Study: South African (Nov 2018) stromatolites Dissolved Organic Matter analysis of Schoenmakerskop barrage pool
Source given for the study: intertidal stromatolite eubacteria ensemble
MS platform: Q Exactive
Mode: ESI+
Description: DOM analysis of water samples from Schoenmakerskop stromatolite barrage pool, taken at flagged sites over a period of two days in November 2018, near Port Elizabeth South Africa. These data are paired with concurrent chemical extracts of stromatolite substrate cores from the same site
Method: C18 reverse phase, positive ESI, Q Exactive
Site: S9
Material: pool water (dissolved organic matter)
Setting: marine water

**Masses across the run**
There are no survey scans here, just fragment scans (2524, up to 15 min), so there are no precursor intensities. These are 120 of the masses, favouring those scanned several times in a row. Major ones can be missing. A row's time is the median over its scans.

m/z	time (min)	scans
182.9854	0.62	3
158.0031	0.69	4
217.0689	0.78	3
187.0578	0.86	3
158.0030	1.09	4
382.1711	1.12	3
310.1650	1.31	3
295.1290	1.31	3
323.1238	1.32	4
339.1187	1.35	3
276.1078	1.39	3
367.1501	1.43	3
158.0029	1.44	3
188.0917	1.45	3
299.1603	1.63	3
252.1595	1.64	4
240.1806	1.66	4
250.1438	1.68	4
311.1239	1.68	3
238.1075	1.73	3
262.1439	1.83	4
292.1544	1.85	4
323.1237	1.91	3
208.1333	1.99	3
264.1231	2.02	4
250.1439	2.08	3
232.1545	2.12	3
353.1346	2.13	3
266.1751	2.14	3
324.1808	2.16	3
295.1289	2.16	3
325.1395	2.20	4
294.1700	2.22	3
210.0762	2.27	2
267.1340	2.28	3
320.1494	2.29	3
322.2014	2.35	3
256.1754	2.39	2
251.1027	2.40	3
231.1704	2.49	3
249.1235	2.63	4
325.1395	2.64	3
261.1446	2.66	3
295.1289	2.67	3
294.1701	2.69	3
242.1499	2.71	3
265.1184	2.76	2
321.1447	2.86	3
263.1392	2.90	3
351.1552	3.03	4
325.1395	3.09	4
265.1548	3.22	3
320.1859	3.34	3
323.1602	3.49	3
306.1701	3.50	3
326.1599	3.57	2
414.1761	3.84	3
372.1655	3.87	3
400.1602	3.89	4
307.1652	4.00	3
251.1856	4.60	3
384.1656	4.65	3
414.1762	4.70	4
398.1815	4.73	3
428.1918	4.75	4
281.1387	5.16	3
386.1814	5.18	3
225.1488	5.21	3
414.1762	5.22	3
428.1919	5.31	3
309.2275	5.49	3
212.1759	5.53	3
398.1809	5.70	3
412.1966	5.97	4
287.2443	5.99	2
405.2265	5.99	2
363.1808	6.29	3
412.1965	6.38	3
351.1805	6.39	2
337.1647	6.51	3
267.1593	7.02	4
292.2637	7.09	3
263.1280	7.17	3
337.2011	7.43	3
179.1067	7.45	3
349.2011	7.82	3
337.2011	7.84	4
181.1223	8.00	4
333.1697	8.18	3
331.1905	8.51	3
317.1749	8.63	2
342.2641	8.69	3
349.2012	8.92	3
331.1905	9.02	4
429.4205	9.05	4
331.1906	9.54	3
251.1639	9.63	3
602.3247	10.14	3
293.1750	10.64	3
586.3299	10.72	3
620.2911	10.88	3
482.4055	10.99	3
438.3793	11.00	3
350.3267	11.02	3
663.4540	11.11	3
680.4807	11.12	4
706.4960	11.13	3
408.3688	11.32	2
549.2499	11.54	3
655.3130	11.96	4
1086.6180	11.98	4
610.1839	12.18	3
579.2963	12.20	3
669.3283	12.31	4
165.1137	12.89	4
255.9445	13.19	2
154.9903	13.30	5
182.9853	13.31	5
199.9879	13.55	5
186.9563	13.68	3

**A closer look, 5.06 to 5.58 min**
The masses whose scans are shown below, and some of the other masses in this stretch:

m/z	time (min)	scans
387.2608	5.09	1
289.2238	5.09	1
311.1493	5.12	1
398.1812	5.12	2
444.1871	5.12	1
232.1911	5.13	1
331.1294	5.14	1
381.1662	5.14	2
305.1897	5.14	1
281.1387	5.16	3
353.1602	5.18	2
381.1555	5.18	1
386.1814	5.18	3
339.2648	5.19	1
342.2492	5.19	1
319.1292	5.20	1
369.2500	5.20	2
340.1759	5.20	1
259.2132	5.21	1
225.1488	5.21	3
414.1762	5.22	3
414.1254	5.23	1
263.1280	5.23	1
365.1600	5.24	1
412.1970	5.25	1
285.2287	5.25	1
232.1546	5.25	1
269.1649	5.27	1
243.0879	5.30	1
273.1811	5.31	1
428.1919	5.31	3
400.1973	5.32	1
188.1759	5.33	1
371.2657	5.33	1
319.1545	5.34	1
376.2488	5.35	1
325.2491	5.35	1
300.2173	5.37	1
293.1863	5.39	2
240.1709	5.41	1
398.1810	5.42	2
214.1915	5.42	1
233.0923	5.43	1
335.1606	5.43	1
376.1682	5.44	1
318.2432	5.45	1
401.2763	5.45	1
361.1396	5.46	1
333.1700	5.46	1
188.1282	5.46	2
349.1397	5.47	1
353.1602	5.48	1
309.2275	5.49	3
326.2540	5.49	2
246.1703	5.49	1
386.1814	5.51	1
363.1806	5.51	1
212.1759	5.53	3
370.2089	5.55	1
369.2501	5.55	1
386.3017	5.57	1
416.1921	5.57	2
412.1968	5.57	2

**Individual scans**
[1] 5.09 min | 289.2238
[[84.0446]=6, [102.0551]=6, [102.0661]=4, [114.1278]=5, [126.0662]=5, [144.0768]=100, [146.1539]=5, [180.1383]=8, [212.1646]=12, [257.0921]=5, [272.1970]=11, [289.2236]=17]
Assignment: Tentative composition C13H29N4O3+. (p = 0.65).
Peak formulas, by exact mass: m/z 84.0446 C4H6NO+ | m/z 102.0551 C4H8NO2+ | m/z 102.0661 C3H8N3O+ | m/z 114.1278 C7H16N+ | m/z 126.0662 C5H8N3O+ | m/z 144.0768 C5H10N3O2+ | m/z 146.1539 C8H20NO+ | m/z 180.1383 C11H18NO+ | m/z 212.1646 C12H22NO2+ (loss of CH7N3O) | m/z 272.1970 C13H26N3O3+ (loss of NH3) | m/z 289.2236 precursor

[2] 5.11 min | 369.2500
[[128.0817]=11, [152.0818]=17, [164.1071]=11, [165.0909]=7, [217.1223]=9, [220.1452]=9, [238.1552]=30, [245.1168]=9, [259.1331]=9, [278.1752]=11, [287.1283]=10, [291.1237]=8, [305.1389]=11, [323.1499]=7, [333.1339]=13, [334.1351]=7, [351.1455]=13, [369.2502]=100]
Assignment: The ion is C18H33N4O4+. This scan alone may not settle the call. (p = 0.97).
Peak formulas, by exact mass: m/z 128.0817 C5H10N3O+ | m/z 152.0818 C7H10N3O+ | m/z 164.1071 C10H14NO+ | m/z 165.0909 C10H13O2+ | m/z 220.1452 C12H18N3O+ | m/z 238.1552 C12H20N3O2+ | m/z 278.1752 C16H24NO3+ (loss of C2H9N3O) | m/z 369.2502 precursor

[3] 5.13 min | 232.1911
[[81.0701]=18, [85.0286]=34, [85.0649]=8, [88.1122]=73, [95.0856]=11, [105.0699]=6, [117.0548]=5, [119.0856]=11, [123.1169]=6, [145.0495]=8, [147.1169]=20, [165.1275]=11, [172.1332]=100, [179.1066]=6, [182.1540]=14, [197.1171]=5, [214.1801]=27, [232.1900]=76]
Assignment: The ion is C12H26NO3+. (p = 0.97).
Peak formulas, by exact mass: m/z 81.0701 C6H9+ | m/z 85.0286 C4H5O2+ | m/z 85.0649 C5H9O+ | m/z 88.1122 C5H14N+ | m/z 95.0856 C7H11+ | m/z 105.0699 C8H9+ | m/z 117.0548 C5H9O3+ | m/z 119.0856 C9H11+ | m/z 123.1169 C9H15+ | m/z 147.1169 C11H15+ | m/z 165.1275 C11H17O+ | m/z 172.1332 C9H18NO2+ (loss of C3H8O) | m/z 182.1540 C11H20NO+ | m/z 214.1801 C12H24NO2+ (loss of H2O) | m/z 232.1900 precursor

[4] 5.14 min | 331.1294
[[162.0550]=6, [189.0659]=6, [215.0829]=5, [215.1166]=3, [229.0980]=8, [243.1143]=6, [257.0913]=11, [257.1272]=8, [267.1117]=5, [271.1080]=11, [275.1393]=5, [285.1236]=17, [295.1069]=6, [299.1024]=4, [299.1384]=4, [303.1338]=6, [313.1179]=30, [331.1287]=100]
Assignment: The ion is C17H19N2O5+. (p = 0.99).
Peak formulas, by exact mass: m/z 162.0550 C9H8NO2+ | m/z 189.0659 C10H9N2O2+ | m/z 229.0980 C13H13N2O2+ | m/z 257.0913 C14H13N2O3+ (loss of C3H6O2) | m/z 271.1080 C15H15N2O3+ (loss of C2H4O2) | m/z 275.1393 C15H19N2O3+ (loss of C2O2) | m/z 285.1236 C16H17N2O3+ (loss of CH2O2) | m/z 295.1069 C17H15N2O3+ (loss of 2 H2O) | m/z 299.1024 C16H15N2O4+ (loss of CH4O) | m/z 303.1338 C16H19N2O4+ (loss of CO) | m/z 313.1179 C17H17N2O4+ (loss of H2O) | m/z 331.1287 precursor

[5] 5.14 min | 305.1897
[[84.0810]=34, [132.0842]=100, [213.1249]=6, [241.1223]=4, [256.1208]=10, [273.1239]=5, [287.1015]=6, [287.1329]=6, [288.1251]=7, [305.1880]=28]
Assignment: Tentative formulas, best first: C14H29N2O3S+, score 0.17. By mass alone: 84.0810 C5H10N+. Commonly read as 84.0810 (lysine or pipecolate immonium), though other structures fit.

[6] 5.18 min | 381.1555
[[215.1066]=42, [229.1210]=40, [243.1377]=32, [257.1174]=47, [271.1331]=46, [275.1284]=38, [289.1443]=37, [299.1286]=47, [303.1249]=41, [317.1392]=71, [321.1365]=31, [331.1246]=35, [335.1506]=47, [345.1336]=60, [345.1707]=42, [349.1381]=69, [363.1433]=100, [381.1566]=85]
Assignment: Ion C19H25O8+, likely [M+H]+ of C19H24O8; structure open. (p = 0.94).
Peak formulas, by exact mass: m/z 215.1066 C14H15O2+ | m/z 243.1377 C16H19O2+ | m/z 257.1174 C16H17O3+ | m/z 271.1331 C17H19O3+ | m/z 275.1284 C16H19O4+ | m/z 289.1443 C17H21O4+ (loss of C2H4O4) | m/z 299.1286 C18H19O4+ | m/z 317.1392 C18H21O5+ (loss of CH2O2 + H2O) | m/z 345.1336 C19H21O6+ (loss of 2 H2O) | m/z 363.1433 C19H23O7+ (loss of H2O) | m/z 381.1566 precursor

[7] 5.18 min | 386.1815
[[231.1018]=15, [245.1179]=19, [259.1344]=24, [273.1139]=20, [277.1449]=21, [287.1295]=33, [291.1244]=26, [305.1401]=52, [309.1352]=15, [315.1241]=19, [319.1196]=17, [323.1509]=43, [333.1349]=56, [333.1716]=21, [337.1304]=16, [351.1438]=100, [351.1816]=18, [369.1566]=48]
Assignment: The ion is C18H28NO8+. This scan alone may not settle the call.

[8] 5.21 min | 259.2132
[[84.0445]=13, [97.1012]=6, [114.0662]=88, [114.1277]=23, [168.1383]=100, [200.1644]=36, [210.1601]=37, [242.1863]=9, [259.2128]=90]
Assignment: Ion C12H27N4O2+, likely [M+H]+ of C12H26N4O2; structure open. (p = 0.85). Likely class: Carboxylic acids and derivatives.
Peak formulas, by exact mass: m/z 84.0445 C4H6NO+ | m/z 97.1012 C7H13+ | m/z 114.0662 C4H8N3O+ | m/z 114.1277 C7H16N+ | m/z 168.1383 C10H18NO+ (loss of C2H9N3O) | m/z 200.1644 C11H22NO2+ (loss of CH5N3) | m/z 210.1601 C11H20N3O+ | m/z 242.1863 C12H24N3O2+ (loss of NH3) | m/z 259.2128 precursor

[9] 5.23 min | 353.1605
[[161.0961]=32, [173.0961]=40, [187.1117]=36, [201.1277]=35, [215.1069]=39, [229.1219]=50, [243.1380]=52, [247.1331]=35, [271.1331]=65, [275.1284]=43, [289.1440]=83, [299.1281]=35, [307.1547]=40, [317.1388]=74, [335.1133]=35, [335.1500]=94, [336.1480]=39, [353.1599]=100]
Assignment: Tentative composition C18H25O7+. (p = 0.76).
Peak formulas, by exact mass: m/z 161.0961 C11H13O+ | m/z 173.0961 C12H13O+ | m/z 187.1117 C13H15O+ | m/z 201.1277 C14H17O+ | m/z 215.1069 C14H15O2+ | m/z 229.1219 C15H17O2+ | m/z 243.1380 C16H19O2+ | m/z 247.1331 C15H19O3+ | m/z 271.1331 C17H19O3+ | m/z 275.1284 C16H19O4+ (loss of C2H6O3) | m/z 289.1440 C17H21O4+ (loss of CH2O2 + H2O) | m/z 299.1281 C18H19O4+ (loss of 3 H2O) | m/z 307.1547 C17H23O5+ (loss of CH2O2) | m/z 317.1388 C18H21O5+ (loss of 2 H2O) | m/z 353.1599 precursor

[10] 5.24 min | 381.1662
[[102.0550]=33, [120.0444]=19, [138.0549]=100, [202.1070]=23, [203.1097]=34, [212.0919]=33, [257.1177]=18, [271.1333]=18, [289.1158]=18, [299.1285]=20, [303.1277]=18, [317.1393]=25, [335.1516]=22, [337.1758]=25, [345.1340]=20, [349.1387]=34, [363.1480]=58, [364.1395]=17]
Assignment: Precursor loses NH3 to 364.1395, CH4O to 349.1387, CO2 to 337.1758. By mass alone: 138.0549 C7H8NO2+, 102.0550 C4H8NO2+.

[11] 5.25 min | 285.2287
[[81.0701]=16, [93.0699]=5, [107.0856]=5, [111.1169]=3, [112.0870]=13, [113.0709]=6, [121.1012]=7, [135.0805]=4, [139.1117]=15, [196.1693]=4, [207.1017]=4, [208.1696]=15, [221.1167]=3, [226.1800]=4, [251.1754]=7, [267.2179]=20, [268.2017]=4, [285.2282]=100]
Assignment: Tentative composition C14H29N4O2+. (p = 0.82).
Peak formulas, by exact mass: m/z 81.0701 C6H9+ | m/z 93.0699 C7H9+ | m/z 107.0856 C8H11+ | m/z 111.1169 C8H15+ | m/z 112.0870 C5H10N3+ | m/z 113.0709 C5H9N2O+ | m/z 121.1012 C9H13+ | m/z 135.0805 C9H11O+ | m/z 139.1117 C9H15O+ | m/z 196.1693 C12H22NO+ (loss of C2H7N3O) | m/z 208.1696 C13H22NO+ (loss of CH7N3O) | m/z 226.1800 C13H24NO2+ (loss of CH5N3) | m/z 267.2179 C14H27N4O+ (loss of H2O) | m/z 268.2017 C14H26N3O2+ (loss of NH3) | m/z 285.2282 precursor

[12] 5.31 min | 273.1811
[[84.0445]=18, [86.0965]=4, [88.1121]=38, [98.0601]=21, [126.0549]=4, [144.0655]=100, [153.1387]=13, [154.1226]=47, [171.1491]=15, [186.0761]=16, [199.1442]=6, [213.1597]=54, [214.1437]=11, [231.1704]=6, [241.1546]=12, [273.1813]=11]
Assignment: Ion C13H25N2O4+, likely [M+H]+ of C13H24N2O4; structure open. (p = 0.98). Likely class: Carboxylic acids and derivatives.
Peak formulas, by exact mass: m/z 84.0445 C4H6NO+ | m/z 86.0965 C5H12N+ | m/z 88.1121 C5H14N+ | m/z 98.0601 C5H8NO+ | m/z 126.0549 C6H8NO2+ | m/z 144.0655 C6H10NO3+ | m/z 153.1387 C9H17N2+ | m/z 154.1226 C9H16NO+ | m/z 171.1491 C9H19N2O+ | m/z 186.0761 C8H12NO4+ (loss of C5H13N) | m/z 199.1442 C10H19N2O2+ (loss of C3H6O2) | m/z 213.1597 C11H21N2O2+ (loss of C2H4O2) | m/z 214.1437 C11H20NO3+ (loss of C2H5NO) | m/z 231.1704 C11H23N2O3+ (loss of C2H2O) | m/z 241.1546 C12H21N2O3+ (loss of CH4O) | m/z 273.1813 precursor

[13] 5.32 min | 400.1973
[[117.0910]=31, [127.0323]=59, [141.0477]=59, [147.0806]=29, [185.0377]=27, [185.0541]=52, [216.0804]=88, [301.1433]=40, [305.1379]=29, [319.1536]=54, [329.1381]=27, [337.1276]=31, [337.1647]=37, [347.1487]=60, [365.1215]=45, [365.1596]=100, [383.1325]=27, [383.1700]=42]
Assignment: Tentative composition C19H30NO8+. (p = 0.86).
Peak formulas, by exact mass: m/z 117.0910 C6H13O2+ | m/z 147.0806 C10H11O+ | m/z 216.0804 C16H10N+ | m/z 301.1433 C18H21O4+ | m/z 305.1379 C17H21O5+ | m/z 319.1536 C18H23O5+ | m/z 329.1381 C19H21O5+ | m/z 337.1276 C17H21O7+ | m/z 337.1647 C18H25O6+ (loss of CH5NO2) | m/z 347.1487 C19H23O6+ (loss of 2 H2O + NH3) | m/z 365.1596 C19H25O7+ (loss of H2O + NH3) | m/z 383.1700 C19H27O8+ (loss of NH3)

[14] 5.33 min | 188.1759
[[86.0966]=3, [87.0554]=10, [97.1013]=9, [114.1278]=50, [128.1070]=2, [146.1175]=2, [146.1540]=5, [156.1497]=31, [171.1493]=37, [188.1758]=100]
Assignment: Ion C9H22N3O+, likely [M+H]+ of C9H21N3O; structure open. (p = 0.99).
Peak formulas, by exact mass: m/z 86.0966 C5H12N+ | m/z 87.0554 C3H7N2O+ | m/z 97.1013 C7H13+ (loss of C2H9N3O) | m/z 114.1278 C7H16N+ (loss of C2H6N2O) | m/z 128.1070 C7H14NO+ (loss of C2H8N2) | m/z 146.1540 C8H20NO+ (loss of CH2N2) | m/z 156.1497 C8H18N3+ (loss of CH4O) | m/z 171.1493 C9H19N2O+ (loss of NH3) | m/z 188.1758 precursor

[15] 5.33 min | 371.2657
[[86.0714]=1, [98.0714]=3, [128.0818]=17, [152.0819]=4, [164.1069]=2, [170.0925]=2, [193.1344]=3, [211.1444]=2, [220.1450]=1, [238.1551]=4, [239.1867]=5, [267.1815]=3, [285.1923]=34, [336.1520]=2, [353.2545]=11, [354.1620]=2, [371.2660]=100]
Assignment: Tentative composition C18H35N4O4+. (p = 0.53).
Peak formulas, by exact mass: m/z 86.0714 C3H8N3+ | m/z 98.0714 C4H8N3+ | m/z 128.0818 C5H10N3O+ | m/z 152.0819 C7H10N3O+ | m/z 164.1069 C10H14NO+ | m/z 170.0925 C7H12N3O2+ | m/z 193.1344 C11H17N2O+ | m/z 211.1444 C11H19N2O2+ | m/z 238.1551 C12H20N3O2+ | m/z 239.1867 C12H23N4O+ | m/z 267.1815 C13H23N4O2+ | m/z 285.1923 C13H25N4O3+ (loss of C5H10O) | m/z 353.2545 C18H33N4O3+ (loss of H2O) | m/z 371.2660 precursor

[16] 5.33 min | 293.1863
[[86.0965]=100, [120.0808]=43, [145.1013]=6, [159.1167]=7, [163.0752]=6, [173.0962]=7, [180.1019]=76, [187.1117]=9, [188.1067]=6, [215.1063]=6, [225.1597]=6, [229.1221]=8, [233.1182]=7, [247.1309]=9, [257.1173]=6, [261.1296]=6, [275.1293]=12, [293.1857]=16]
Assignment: Tentatively COC(=O)C(Cc1ccccc1)NC(=O)C(N)CC(C)C or a related isomer (C16H24N2O3, [M+H]+). (p = 0.52). Likely class: Carboxylic acids and derivatives.
Chance of each structure for C16H24N2O3 [M+H]+: COC(=O)C(Cc1ccccc1)NC(=O)C(N)CC(C)C: 0.39 | none of these: 0.61
Peak formulas, by exact mass: m/z 86.0965 C5H12N+ | m/z 120.0808 C8H10N+ | m/z 145.1013 C11H13+ | m/z 159.1167 C12H15+ | m/z 163.0752 C10H11O2+ | m/z 173.0962 C12H13O+ | m/z 180.1019 C10H14NO2+ | m/z 187.1117 C13H15O+ | m/z 188.1067 C12H14NO+ | m/z 215.1063 C14H15O2+ | m/z 225.1597 C12H21N2O2+ (loss of C4H4O) | m/z 229.1221 C15H17O2+ | m/z 293.1857 precursor

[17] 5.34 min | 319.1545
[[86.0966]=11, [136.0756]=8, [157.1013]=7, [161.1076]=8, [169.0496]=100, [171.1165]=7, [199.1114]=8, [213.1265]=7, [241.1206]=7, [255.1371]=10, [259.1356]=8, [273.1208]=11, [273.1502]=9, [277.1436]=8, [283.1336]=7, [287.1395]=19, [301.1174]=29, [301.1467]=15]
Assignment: By mass alone: 171.1165 C13H15+, 169.0496 C8H9O4+, 161.1076 C10H13N2+, 157.1013 C12H13+, 136.0756 C8H10NO+, 86.0966 C5H12N+.

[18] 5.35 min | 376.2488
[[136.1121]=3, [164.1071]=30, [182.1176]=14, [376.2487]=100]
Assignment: The ion is C22H34NO4+. (p = 0.99).
Peak formulas, by exact mass: m/z 136.1121 C9H14N+ | m/z 164.1071 C10H14NO+ | m/z 182.1176 C10H16NO2+ | m/z 376.2487 precursor

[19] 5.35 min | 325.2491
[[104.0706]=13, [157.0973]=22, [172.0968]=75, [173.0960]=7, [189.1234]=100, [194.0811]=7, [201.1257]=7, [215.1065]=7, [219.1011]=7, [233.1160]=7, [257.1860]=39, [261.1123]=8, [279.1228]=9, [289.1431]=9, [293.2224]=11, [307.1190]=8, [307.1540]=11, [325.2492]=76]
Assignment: Ion C18H33N2O3+, likely [M+H]+ of C18H32N2O3; structure open. (p = 0.97).
Peak formulas, by exact mass: m/z 104.0706 C4H10NO2+ | m/z 157.0973 C7H13N2O2+ | m/z 172.0968 C8H14NO3+ | m/z 173.0960 C12H13O+ | m/z 189.1234 C8H17N2O3+ | m/z 257.1860 C13H25N2O3+ (loss of C5H8) | m/z 293.2224 C17H29N2O2+ (loss of CH4O) | m/z 325.2492 precursor

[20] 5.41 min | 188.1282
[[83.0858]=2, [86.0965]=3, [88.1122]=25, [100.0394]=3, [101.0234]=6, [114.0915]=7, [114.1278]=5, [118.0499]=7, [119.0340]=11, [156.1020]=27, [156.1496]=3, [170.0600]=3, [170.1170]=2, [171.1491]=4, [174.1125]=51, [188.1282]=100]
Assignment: Ion C9H18NO3+, likely [M+H]+ of C9H17NO3; structure open. (p = 0.89).
Chance of each structure for C9H17NO3 [M+H]+: methyl 3-(3-methylbutylamino)-3-oxopropanoate, COC(=O)CC(=O)NCCC(C)C: 0.11 | none of these: 0.89
Peak formulas, by exact mass: m/z 83.0858 C6H11+ | m/z 86.0965 C5H12N+ | m/z 88.1122 C5H14N+ | m/z 100.0394 C4H6NO2+ (loss of C5H12O) | m/z 101.0234 C4H5O3+ (loss of C5H13N) | m/z 114.0915 C6H12NO+ (loss of C3H6O2) | m/z 114.1278 C7H16N+ (loss of C2H2O3) | m/z 118.0499 C4H8NO3+ (loss of C5H10) | m/z 156.1020 C8H14NO2+ (loss of CH4O) | m/z 170.1170 C9H16NO2+ (loss of H2O) | m/z 174.1125 C8H16NO3+ (loss of CH2) | m/z 188.1282 precursor

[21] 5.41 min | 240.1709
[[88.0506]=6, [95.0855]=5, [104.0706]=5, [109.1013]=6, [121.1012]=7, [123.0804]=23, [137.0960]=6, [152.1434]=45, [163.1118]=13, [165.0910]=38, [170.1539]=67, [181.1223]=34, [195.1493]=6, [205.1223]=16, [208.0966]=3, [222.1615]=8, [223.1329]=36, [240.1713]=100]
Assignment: Ion C12H22N3O2+, likely [M+H]+ of C12H21N3O2; structure open. (p = 0.96).
Peak formulas, by exact mass: m/z 95.0855 C7H11+ | m/z 104.0706 C4H10NO2+ | m/z 109.1013 C8H13+ | m/z 121.1012 C9H13+ | m/z 123.0804 C8H11O+ | m/z 137.0960 C9H13O+ | m/z 152.1434 C10H18N+ (loss of C2H4N2O2) | m/z 163.1118 C11H15O+ (loss of CH7N3O) | m/z 165.0910 C10H13O2+ (loss of C2H9N3) | m/z 170.1539 C10H20NO+ (loss of C2H2N2O) | m/z 181.1223 C11H17O2+ (loss of CH5N3) | m/z 195.1493 C11H19N2O+ (loss of CH3NO) | m/z 240.1713 precursor

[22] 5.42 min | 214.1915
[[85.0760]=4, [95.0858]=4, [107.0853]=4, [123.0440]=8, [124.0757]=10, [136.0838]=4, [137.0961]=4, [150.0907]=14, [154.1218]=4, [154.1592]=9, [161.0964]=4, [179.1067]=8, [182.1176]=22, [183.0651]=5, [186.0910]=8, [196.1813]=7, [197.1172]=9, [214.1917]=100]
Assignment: Tentative composition C11H24N3O+. This spectrum alone may not be enough to confirm it.

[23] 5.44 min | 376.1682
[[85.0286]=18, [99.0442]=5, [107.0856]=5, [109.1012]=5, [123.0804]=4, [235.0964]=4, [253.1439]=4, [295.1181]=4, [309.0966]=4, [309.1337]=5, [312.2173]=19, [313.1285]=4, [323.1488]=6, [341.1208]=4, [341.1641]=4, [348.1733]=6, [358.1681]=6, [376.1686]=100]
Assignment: Precursor loses CO to 348.1733. By mass alone: 123.0804 C8H11O+, 109.1012 C8H13+, 107.0856 C8H11+, 99.0442 C5H7O2+, 85.0286 C4H5O2+.

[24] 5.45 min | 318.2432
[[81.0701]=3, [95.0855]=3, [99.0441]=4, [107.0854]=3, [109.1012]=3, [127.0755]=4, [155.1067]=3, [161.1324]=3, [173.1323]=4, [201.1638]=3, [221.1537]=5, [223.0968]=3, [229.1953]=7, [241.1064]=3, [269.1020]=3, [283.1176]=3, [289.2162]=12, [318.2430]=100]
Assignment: The ion is C20H32NO2+. (p = 0.99).
Peak formulas, by exact mass: m/z 81.0701 C6H9+ | m/z 95.0855 C7H11+ | m/z 99.0441 C5H7O2+ | m/z 107.0854 C8H11+ | m/z 109.1012 C8H13+ | m/z 127.0755 C7H11O2+ | m/z 155.1067 C9H15O2+ | m/z 161.1324 C12H17+ | m/z 173.1323 C13H17+ | m/z 201.1638 C15H21+ | m/z 221.1537 C14H21O2+ (loss of C6H11N) | m/z 229.1953 C17H25+ (loss of C3H7NO2) | m/z 289.2162 C19H29O2+ (loss of CH3N) | m/z 318.2430 precursor

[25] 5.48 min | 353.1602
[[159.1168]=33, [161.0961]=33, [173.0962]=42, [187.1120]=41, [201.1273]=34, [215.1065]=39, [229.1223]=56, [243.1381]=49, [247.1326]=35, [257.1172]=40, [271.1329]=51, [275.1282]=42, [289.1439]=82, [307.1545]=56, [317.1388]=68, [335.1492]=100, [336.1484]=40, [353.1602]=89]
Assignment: The ion is C18H25O7+. (p = 1.00).
Peak formulas, by exact mass: m/z 159.1168 C12H15+ | m/z 161.0961 C11H13O+ | m/z 173.0962 C12H13O+ | m/z 187.1120 C13H15O+ | m/z 201.1273 C14H17O+ | m/z 215.1065 C14H15O2+ | m/z 229.1223 C15H17O2+ | m/z 243.1381 C16H19O2+ | m/z 247.1326 C15H19O3+ | m/z 257.1172 C16H17O3+ | m/z 271.1329 C17H19O3+ | m/z 275.1282 C16H19O4+ (loss of C2H6O3) | m/z 289.1439 C17H21O4+ (loss of CH2O2 + H2O) | m/z 307.1545 C17H23O5+ (loss of CH2O2) | m/z 317.1388 C18H21O5+ (loss of 2 H2O) | m/z 335.1492 C18H23O6+ (loss of H2O) | m/z 353.1602 precursor

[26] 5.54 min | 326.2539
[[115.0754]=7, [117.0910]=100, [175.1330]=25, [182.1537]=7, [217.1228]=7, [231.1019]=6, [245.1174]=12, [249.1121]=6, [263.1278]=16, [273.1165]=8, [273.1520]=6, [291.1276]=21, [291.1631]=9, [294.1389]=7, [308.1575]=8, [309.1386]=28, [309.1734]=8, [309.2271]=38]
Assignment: Ion C15H36NO6+, likely [M+NH4]+ of C15H32O6; structure open. (p = 0.97).
Peak formulas, by exact mass: m/z 115.0754 C6H11O2+ | m/z 117.0910 C6H13O2+ | m/z 175.1330 C9H19O3+ | m/z 309.2271 C15H33O6+ (loss of NH3)

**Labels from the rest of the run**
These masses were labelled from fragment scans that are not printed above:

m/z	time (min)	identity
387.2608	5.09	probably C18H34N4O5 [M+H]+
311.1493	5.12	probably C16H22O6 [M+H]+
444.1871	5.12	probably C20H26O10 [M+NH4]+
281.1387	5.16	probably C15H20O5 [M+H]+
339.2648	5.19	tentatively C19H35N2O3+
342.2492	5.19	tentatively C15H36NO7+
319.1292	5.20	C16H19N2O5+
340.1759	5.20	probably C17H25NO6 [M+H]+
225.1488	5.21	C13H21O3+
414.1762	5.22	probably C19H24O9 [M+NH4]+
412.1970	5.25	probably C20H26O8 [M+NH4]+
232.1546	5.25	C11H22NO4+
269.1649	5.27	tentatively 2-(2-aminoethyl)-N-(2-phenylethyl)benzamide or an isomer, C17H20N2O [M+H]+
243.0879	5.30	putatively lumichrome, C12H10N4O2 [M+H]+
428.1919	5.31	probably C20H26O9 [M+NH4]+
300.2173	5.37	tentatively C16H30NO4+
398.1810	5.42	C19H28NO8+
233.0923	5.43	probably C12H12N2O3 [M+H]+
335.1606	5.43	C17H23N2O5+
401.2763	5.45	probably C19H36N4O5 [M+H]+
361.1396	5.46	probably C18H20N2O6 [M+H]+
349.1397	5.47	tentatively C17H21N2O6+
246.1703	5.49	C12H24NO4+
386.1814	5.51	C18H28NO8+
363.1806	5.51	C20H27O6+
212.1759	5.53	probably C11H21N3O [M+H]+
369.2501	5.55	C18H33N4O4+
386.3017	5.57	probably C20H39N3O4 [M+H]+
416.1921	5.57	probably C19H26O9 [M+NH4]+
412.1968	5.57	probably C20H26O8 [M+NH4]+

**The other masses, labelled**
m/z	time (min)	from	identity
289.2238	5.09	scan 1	tentatively C13H29N4O3+
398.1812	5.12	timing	probably [M+NH4]+ of the molecule that gives 381.1555 (C19H24O8)
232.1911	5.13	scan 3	C12H26NO3+
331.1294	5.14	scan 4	C17H19N2O5+
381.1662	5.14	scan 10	no label
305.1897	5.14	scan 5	no label
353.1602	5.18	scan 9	tentatively C18H25O7+
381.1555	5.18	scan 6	probably C19H24O8 [M+H]+
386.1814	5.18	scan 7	probably C18H28NO8+
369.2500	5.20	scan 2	probably C18H33N4O4+
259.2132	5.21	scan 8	probably C12H26N4O2 [M+H]+
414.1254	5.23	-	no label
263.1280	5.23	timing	probably [M+H-H2O]+ of the molecule that gives 281.1387 (C15H20O5)
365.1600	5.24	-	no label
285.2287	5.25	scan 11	tentatively C14H29N4O2+
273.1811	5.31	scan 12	probably C13H24N2O4 [M+H]+
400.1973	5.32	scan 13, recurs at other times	tentatively C19H30NO8+ (perhaps background, or a peak's tail)
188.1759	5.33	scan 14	probably C9H21N3O [M+H]+
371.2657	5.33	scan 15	tentatively C18H35N4O4+
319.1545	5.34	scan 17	no label
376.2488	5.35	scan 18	C22H34NO4+
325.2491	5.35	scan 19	probably C18H32N2O3 [M+H]+
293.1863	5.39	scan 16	tentatively COC(=O)C(Cc1ccccc1)NC(=O)C(N)CC(C)C or an isomer, C16H24N2O3 [M+H]+
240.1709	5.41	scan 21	probably C12H21N3O2 [M+H]+
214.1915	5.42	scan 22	tentatively C11H24N3O+
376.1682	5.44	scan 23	no label
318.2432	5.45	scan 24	C20H32NO2+
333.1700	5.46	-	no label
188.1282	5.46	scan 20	probably C9H17NO3 [M+H]+
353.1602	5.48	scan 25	C18H25O7+
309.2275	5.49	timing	probably [M+H]+ of the molecule that gives 326.2540 (C15H32O6)
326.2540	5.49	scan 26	probably C15H32O6 [M+NH4]+
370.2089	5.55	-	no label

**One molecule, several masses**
- At 5.16 min, 2 masses probably come from one molecule, C15H20O5: 281.1387 [M+H]+ and 263.1280 [M+H-H2O]+.
- At 5.18 min, 2 masses probably come from one molecule, C19H24O8: 381.1555 [M+H]+ and 398.1812 [M+NH4]+.
- At 5.49 min, 2 masses probably come from one molecule, C15H32O6: 326.2540 [M+NH4]+ and 309.2275 [M+H]+.